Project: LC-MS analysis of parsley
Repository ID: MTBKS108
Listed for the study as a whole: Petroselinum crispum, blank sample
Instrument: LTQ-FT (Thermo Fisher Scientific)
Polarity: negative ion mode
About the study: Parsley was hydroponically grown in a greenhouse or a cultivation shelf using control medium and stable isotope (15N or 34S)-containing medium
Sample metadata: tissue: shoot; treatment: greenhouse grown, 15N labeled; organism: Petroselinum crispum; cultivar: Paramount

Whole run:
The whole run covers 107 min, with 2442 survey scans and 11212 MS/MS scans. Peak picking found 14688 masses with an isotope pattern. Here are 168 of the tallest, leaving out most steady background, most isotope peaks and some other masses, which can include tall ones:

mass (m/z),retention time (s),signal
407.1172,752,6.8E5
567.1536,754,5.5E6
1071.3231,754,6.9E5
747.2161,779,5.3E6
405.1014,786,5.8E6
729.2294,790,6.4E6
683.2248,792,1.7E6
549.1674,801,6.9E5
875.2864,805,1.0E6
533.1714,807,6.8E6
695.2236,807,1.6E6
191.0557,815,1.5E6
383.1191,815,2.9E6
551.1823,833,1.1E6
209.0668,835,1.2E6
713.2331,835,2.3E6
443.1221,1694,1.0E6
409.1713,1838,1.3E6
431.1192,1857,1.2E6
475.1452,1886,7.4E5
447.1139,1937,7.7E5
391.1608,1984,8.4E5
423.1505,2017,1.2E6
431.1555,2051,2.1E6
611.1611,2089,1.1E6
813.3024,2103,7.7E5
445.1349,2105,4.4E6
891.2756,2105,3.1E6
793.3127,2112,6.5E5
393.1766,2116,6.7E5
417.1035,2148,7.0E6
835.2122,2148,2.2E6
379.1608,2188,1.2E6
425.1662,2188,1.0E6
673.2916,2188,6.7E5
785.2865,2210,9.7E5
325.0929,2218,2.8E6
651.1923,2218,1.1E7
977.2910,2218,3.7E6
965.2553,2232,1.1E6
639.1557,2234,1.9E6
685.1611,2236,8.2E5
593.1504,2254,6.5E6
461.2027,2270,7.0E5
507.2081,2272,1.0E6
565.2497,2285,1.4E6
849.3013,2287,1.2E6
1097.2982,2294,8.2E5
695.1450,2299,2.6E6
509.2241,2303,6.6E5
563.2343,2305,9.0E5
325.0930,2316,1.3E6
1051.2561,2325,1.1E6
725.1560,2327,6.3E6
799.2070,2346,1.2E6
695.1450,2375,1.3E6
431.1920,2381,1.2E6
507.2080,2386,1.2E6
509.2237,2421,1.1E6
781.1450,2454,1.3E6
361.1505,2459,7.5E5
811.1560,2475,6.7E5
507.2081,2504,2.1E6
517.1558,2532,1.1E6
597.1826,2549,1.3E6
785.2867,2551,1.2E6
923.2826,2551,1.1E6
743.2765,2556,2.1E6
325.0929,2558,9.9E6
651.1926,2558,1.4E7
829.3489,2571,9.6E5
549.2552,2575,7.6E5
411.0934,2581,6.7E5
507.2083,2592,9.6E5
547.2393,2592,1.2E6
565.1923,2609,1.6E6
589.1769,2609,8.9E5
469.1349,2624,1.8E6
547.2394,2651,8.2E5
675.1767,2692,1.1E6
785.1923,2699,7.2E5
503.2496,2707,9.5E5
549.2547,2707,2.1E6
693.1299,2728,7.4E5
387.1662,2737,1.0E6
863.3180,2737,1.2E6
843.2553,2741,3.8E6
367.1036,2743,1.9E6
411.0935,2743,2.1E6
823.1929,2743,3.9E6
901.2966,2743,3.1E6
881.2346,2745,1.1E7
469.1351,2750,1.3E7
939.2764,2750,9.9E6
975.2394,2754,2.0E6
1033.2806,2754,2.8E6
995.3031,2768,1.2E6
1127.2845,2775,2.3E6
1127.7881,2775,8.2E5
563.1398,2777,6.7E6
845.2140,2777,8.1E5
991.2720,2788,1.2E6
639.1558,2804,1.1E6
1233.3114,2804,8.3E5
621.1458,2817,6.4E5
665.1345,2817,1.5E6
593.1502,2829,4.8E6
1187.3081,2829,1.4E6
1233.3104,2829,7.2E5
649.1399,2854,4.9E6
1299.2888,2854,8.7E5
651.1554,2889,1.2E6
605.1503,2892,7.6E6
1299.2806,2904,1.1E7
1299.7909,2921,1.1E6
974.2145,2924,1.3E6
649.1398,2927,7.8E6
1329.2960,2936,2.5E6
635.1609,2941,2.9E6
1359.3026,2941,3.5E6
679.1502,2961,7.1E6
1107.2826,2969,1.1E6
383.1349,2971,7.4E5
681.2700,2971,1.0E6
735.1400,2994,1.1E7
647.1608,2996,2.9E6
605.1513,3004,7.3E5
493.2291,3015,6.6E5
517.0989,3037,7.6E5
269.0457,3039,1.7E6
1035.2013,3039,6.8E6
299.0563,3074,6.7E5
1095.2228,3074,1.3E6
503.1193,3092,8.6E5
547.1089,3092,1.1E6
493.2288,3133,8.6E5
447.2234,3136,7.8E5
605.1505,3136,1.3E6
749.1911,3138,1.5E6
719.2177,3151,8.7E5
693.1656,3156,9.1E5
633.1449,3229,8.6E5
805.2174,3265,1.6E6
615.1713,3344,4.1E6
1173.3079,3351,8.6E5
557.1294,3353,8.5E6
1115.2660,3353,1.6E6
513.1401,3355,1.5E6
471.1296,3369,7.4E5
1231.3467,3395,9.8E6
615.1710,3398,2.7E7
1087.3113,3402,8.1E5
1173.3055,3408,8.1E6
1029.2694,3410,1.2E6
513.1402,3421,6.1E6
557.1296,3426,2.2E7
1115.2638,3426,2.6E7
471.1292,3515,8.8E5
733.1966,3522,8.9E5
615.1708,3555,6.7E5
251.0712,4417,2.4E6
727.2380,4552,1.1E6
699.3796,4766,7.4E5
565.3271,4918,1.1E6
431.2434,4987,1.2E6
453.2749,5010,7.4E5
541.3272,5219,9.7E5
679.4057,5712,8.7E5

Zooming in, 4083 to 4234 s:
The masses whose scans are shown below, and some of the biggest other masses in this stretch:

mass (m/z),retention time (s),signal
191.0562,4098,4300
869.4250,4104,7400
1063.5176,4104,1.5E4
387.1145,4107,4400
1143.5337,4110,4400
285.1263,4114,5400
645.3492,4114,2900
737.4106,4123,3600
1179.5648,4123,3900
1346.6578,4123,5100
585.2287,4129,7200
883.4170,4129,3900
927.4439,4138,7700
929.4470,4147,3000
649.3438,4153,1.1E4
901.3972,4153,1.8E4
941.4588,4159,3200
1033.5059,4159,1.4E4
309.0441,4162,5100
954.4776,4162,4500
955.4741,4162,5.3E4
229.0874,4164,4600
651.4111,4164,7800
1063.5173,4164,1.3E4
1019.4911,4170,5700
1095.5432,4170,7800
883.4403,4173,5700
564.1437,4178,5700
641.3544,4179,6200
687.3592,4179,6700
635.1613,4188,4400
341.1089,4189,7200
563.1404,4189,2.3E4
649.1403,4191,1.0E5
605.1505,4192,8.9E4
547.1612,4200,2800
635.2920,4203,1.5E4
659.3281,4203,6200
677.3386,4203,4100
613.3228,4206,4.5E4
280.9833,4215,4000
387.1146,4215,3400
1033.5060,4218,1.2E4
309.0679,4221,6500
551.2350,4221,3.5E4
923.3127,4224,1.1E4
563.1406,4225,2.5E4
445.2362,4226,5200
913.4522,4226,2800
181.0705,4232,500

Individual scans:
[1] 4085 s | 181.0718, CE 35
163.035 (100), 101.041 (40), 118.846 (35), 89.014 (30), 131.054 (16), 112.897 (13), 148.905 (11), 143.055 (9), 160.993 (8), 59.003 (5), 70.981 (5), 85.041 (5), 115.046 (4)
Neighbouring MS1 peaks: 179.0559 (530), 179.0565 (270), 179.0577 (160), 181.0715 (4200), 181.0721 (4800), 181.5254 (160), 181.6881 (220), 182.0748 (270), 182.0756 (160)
Tentative composition C6H13O6-. This scan alone may not settle the call. Much of the strong signal is not assigned to this ion. The spectrum may be mixed.

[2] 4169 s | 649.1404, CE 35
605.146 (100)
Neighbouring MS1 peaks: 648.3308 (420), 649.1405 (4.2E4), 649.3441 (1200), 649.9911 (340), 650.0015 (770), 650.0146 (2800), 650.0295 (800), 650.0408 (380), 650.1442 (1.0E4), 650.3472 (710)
Candidate ion formulas, none certain: C22H34O20P- 0.24. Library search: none.

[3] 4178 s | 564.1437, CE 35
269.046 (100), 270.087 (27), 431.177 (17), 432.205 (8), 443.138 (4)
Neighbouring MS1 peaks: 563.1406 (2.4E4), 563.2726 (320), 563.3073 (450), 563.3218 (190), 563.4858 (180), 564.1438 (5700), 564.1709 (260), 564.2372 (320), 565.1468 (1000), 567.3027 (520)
Tentative composition C26H27O14-. What was isolated is the M+1 isotope of that ion. (p = 0.80)

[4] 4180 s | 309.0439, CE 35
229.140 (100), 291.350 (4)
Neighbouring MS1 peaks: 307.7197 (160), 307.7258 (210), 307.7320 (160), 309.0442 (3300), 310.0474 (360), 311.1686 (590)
Ion formula C14H13O6S-; adduct and structure open. This scan alone may not settle the call. Much of the strong signal is not assigned to this ion.

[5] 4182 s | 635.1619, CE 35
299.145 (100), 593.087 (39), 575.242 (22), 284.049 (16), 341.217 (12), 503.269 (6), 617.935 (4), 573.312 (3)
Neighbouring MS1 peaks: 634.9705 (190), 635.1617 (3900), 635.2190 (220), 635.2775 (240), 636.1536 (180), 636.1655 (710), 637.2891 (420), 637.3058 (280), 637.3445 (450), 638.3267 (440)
Tentative composition C29H31O16-. This scan alone may not settle the call. (p = 0.70).
Structure candidates for C29H34O17 [M-H-H2O]-, most likely first:
- Monoxerutin, CC1OC(OCC2OC(Oc3c(-c4ccc(O)c(O)c4)oc4cc(OCCO)cc(O)c4c3=O)C(O)C(O)C2O)C(O)C(O)C1O (11%)
- other (89%)
Peaks:
- m/z 299.145 C22H19O-

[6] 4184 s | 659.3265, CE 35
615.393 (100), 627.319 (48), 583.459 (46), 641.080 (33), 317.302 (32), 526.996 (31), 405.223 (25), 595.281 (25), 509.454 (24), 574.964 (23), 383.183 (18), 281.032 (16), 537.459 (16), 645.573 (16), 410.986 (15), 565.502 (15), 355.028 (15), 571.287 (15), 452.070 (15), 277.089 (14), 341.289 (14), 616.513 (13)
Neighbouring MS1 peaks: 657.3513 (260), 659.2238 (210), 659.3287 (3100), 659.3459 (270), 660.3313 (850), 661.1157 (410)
Tentative composition C32H51O14-. This ion alone may not settle the call. Much of the strong signal is not assigned to this ion.

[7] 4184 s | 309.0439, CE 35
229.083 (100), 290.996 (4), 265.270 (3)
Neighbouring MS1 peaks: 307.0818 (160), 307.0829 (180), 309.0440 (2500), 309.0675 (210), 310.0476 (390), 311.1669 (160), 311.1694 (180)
Ion formula C14H13O6S-; adduct and structure open. This scan alone may not settle the call. Much of the strong signal is not assigned to this ion.

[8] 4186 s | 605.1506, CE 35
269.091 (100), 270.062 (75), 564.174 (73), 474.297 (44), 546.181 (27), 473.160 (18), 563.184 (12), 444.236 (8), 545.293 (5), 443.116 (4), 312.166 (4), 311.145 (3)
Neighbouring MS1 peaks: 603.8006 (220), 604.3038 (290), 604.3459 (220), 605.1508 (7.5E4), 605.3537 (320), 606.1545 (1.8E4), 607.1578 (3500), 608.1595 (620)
Tentative composition C28H29O15-. This scan alone may not settle the call. Much of the strong signal is not assigned to this ion.

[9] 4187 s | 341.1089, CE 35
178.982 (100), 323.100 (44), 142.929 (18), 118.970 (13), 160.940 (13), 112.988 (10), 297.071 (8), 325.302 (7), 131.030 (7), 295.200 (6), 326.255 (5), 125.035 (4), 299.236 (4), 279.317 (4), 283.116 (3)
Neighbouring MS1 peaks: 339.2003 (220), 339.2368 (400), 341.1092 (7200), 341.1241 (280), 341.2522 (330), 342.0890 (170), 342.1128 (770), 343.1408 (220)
Candidate ion formulas, none certain: C15H22N2O3PS- 0.18. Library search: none.

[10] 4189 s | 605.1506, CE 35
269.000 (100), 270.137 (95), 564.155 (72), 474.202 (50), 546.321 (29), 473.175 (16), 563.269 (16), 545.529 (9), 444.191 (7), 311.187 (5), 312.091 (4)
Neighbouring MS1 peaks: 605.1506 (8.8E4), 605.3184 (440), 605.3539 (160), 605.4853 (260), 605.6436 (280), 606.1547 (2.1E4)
Tentative composition C28H29O15-. This scan alone may not settle the call. Much of the strong signal is not assigned to this ion.

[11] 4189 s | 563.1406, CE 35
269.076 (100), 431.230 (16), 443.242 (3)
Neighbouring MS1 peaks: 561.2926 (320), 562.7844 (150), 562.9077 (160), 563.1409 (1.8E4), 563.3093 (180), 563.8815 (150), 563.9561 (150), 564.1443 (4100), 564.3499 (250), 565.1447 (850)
Ion formula C26H27O14-; adduct and structure open. This scan alone may not settle the call. Much of the strong signal is not assigned to this ion.

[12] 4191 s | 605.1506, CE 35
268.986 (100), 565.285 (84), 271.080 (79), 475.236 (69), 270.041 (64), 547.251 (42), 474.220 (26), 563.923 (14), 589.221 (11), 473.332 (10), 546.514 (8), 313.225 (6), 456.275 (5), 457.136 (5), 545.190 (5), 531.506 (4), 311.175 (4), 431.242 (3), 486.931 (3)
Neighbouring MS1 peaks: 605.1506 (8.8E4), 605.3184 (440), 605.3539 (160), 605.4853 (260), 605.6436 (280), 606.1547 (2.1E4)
Tentative composition C28H29O15-. This scan alone may not settle the call. Much of the strong signal is not assigned to this ion.

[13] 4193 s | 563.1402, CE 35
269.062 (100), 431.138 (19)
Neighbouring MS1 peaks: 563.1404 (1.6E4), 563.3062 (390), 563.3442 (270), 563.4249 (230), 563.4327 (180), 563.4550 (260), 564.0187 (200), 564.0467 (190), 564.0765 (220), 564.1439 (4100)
Ion C26H27O14-, likely [M-H]- of C26H28O14; structure open. This scan alone may not settle the call. (p = 0.92).
Structure candidates for C26H28O14 [M-H]-, most likely first:
- Apiin, O=c1cc(-c2ccc(O)cc2)oc2cc(OC3OC(CO)C(O)C(O)C3OC3OCC(O)(CO)C3O)cc(O)c12 (26%)
- 7-O-[beta-arabinopyranosyl-(1->6)-glucosyl]apigenin, O=c1cc(-c2ccc(O)cc2)oc2cc(OC3OC(COC4OCC(O)C(O)C4O)C(O)C(O)C3O)cc(O)c12 (4%)
- other (70%)

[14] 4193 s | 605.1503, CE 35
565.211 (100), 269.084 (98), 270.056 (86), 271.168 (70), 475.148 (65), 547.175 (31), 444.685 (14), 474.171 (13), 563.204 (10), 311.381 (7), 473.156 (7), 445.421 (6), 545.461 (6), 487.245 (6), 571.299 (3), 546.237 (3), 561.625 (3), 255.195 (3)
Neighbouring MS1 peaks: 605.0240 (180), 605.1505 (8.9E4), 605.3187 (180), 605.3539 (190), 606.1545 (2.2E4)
Tentative composition C28H29O15-. This scan alone may not settle the call. Much of the strong signal is not assigned to this ion.

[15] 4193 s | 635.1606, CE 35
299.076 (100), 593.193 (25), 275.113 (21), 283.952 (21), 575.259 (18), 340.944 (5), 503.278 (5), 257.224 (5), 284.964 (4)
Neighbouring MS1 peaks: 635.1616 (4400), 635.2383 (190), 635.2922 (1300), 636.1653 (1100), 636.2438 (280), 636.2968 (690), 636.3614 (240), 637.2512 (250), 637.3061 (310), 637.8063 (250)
Tentative composition C29H31O16-.

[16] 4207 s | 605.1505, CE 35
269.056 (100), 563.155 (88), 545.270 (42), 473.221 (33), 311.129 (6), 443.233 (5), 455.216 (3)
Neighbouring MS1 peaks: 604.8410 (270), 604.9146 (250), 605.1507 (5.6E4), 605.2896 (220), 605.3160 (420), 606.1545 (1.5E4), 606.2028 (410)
Tentative composition C28H29O15-. This scan alone may not settle the call. Much of the strong signal is not assigned to this ion.

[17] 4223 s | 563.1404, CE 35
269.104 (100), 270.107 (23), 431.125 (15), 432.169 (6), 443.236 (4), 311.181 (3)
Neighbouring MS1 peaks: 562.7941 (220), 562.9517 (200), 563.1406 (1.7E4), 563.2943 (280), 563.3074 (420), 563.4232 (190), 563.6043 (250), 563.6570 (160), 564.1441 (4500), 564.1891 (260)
[M-H]- of C26H28O14; a weak lead is Apiin, O=c1cc(-c2ccc(O)cc2)oc2cc(OC3OC(CO)C(O)C(O)C3OC3OCC(O)(CO)C3O)cc(O)c12 or something close to it. (p = 0.61). Class: Flavonoids. This scan alone may not settle the call.
Structure candidates for C26H28O14 [M-H]-, most likely first:
- Apiin, O=c1cc(-c2ccc(O)cc2)oc2cc(OC3OC(CO)C(O)C(O)C3OC3OCC(O)(CO)C3O)cc(O)c12 (41%)
- Ambocin, O=c1c(-c2ccc(O)cc2)coc2cc(OC3OC(COC4OCC(O)(CO)C4O)C(O)C(O)C3O)cc(O)c12 (5%)
- other (54%)
Peaks:
- m/z 269.104 C13H17O6-

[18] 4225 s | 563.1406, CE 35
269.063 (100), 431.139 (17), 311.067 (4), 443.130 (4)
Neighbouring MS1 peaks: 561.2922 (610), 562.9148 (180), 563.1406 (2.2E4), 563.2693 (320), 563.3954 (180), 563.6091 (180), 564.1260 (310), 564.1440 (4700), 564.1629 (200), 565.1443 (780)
Ion formula C26H27O14-; adduct and structure open. This scan alone may not settle the call.

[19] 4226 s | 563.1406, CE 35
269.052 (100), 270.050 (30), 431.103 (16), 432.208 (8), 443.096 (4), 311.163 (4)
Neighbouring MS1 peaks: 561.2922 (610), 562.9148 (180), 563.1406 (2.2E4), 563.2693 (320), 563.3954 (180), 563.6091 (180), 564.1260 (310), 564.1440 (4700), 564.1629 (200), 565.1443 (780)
[M-H]- of C26H28O14; a weak lead is Apiin, O=c1cc(-c2ccc(O)cc2)oc2cc(OC3OC(CO)C(O)C(O)C3OC3OCC(O)(CO)C3O)cc(O)c12 or something close to it. (p = 0.65). Class: Flavonoids.
Structure candidates for C26H28O14 [M-H]-, most likely first:
- Apiin, O=c1cc(-c2ccc(O)cc2)oc2cc(OC3OC(CO)C(O)C(O)C3OC3OCC(O)(CO)C3O)cc(O)c12 (45%)
- Ambocin, O=c1c(-c2ccc(O)cc2)coc2cc(OC3OC(COC4OCC(O)(CO)C4O)C(O)C(O)C3O)cc(O)c12 (6%)
- other (49%)
Peaks:
- m/z 269.052 C8H13O10-

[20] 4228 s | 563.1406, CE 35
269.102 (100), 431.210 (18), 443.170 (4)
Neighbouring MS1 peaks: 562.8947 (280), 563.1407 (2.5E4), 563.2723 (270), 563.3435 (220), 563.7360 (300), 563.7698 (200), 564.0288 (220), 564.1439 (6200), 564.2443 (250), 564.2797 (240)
[M-H]- of C26H28O14; a weak lead is Apiin, O=c1cc(-c2ccc(O)cc2)oc2cc(OC3OC(CO)C(O)C(O)C3OC3OCC(O)(CO)C3O)cc(O)c12 or something close to it. (p = 0.61). Class: Flavonoids. This scan alone may not settle the call.
Structure candidates for C26H28O14 [M-H]-, most likely first:
- Apiin, O=c1cc(-c2ccc(O)cc2)oc2cc(OC3OC(CO)C(O)C(O)C3OC3OCC(O)(CO)C3O)cc(O)c12 (41%)
- Ambocin, O=c1c(-c2ccc(O)cc2)coc2cc(OC3OC(COC4OCC(O)(CO)C4O)C(O)C(O)C3O)cc(O)c12 (5%)
- other (54%)
Peaks:
- m/z 269.102 C13H17O6-

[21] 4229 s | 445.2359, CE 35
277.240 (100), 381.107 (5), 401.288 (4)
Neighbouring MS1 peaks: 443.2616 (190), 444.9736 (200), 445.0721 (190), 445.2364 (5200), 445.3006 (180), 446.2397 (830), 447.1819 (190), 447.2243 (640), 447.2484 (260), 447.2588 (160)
Candidate ion formulas, none certain: C22H38O7P- 0.66. Top candidate: [M-H]- of C22H39O7P. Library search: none.

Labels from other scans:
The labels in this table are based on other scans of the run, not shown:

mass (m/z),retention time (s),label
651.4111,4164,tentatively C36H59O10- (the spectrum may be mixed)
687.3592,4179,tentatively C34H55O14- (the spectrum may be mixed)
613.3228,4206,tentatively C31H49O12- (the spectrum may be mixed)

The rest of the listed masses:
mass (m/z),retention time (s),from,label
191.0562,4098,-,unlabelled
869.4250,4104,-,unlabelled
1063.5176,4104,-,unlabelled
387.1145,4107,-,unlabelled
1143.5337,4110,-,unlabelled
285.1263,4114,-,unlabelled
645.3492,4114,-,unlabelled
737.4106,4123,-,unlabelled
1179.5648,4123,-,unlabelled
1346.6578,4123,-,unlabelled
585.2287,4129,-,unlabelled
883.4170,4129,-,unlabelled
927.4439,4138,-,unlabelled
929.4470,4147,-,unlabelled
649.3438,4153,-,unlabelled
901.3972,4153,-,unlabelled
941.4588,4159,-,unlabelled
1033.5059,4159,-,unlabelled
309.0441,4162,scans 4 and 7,probably C14H13O6S- (the spectrum may be mixed)
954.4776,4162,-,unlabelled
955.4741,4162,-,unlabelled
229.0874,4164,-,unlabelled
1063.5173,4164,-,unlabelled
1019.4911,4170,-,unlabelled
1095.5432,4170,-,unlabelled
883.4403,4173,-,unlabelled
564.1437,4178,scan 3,perhaps an isotope peak of C26H27O14-
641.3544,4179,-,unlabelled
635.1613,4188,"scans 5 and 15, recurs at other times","tentatively C29H31O16- (perhaps background, or a peak's tail)"
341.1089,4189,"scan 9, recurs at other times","unlabelled (perhaps background, or a peak's tail)"
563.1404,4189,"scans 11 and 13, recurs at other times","probably C26H28O14 [M-H]- (perhaps background, or a peak's tail)"
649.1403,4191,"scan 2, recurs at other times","unlabelled (perhaps background, or a peak's tail)"
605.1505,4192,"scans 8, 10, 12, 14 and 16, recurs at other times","tentatively C28H29O15- (the spectrum may be mixed) (perhaps background, or a peak's tail)"
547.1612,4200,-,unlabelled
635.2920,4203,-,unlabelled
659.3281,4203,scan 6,tentatively C32H51O14- (the spectrum may be mixed)
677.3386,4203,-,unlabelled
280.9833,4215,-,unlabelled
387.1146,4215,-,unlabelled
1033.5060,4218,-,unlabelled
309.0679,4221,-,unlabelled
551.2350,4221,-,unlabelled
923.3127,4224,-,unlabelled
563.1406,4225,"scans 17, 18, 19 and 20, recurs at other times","tentatively Apiin or an isomer, C26H28O14 [M-H]- (perhaps background, or a peak's tail)"
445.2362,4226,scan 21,unlabelled
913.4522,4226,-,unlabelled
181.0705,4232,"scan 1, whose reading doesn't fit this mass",unlabelled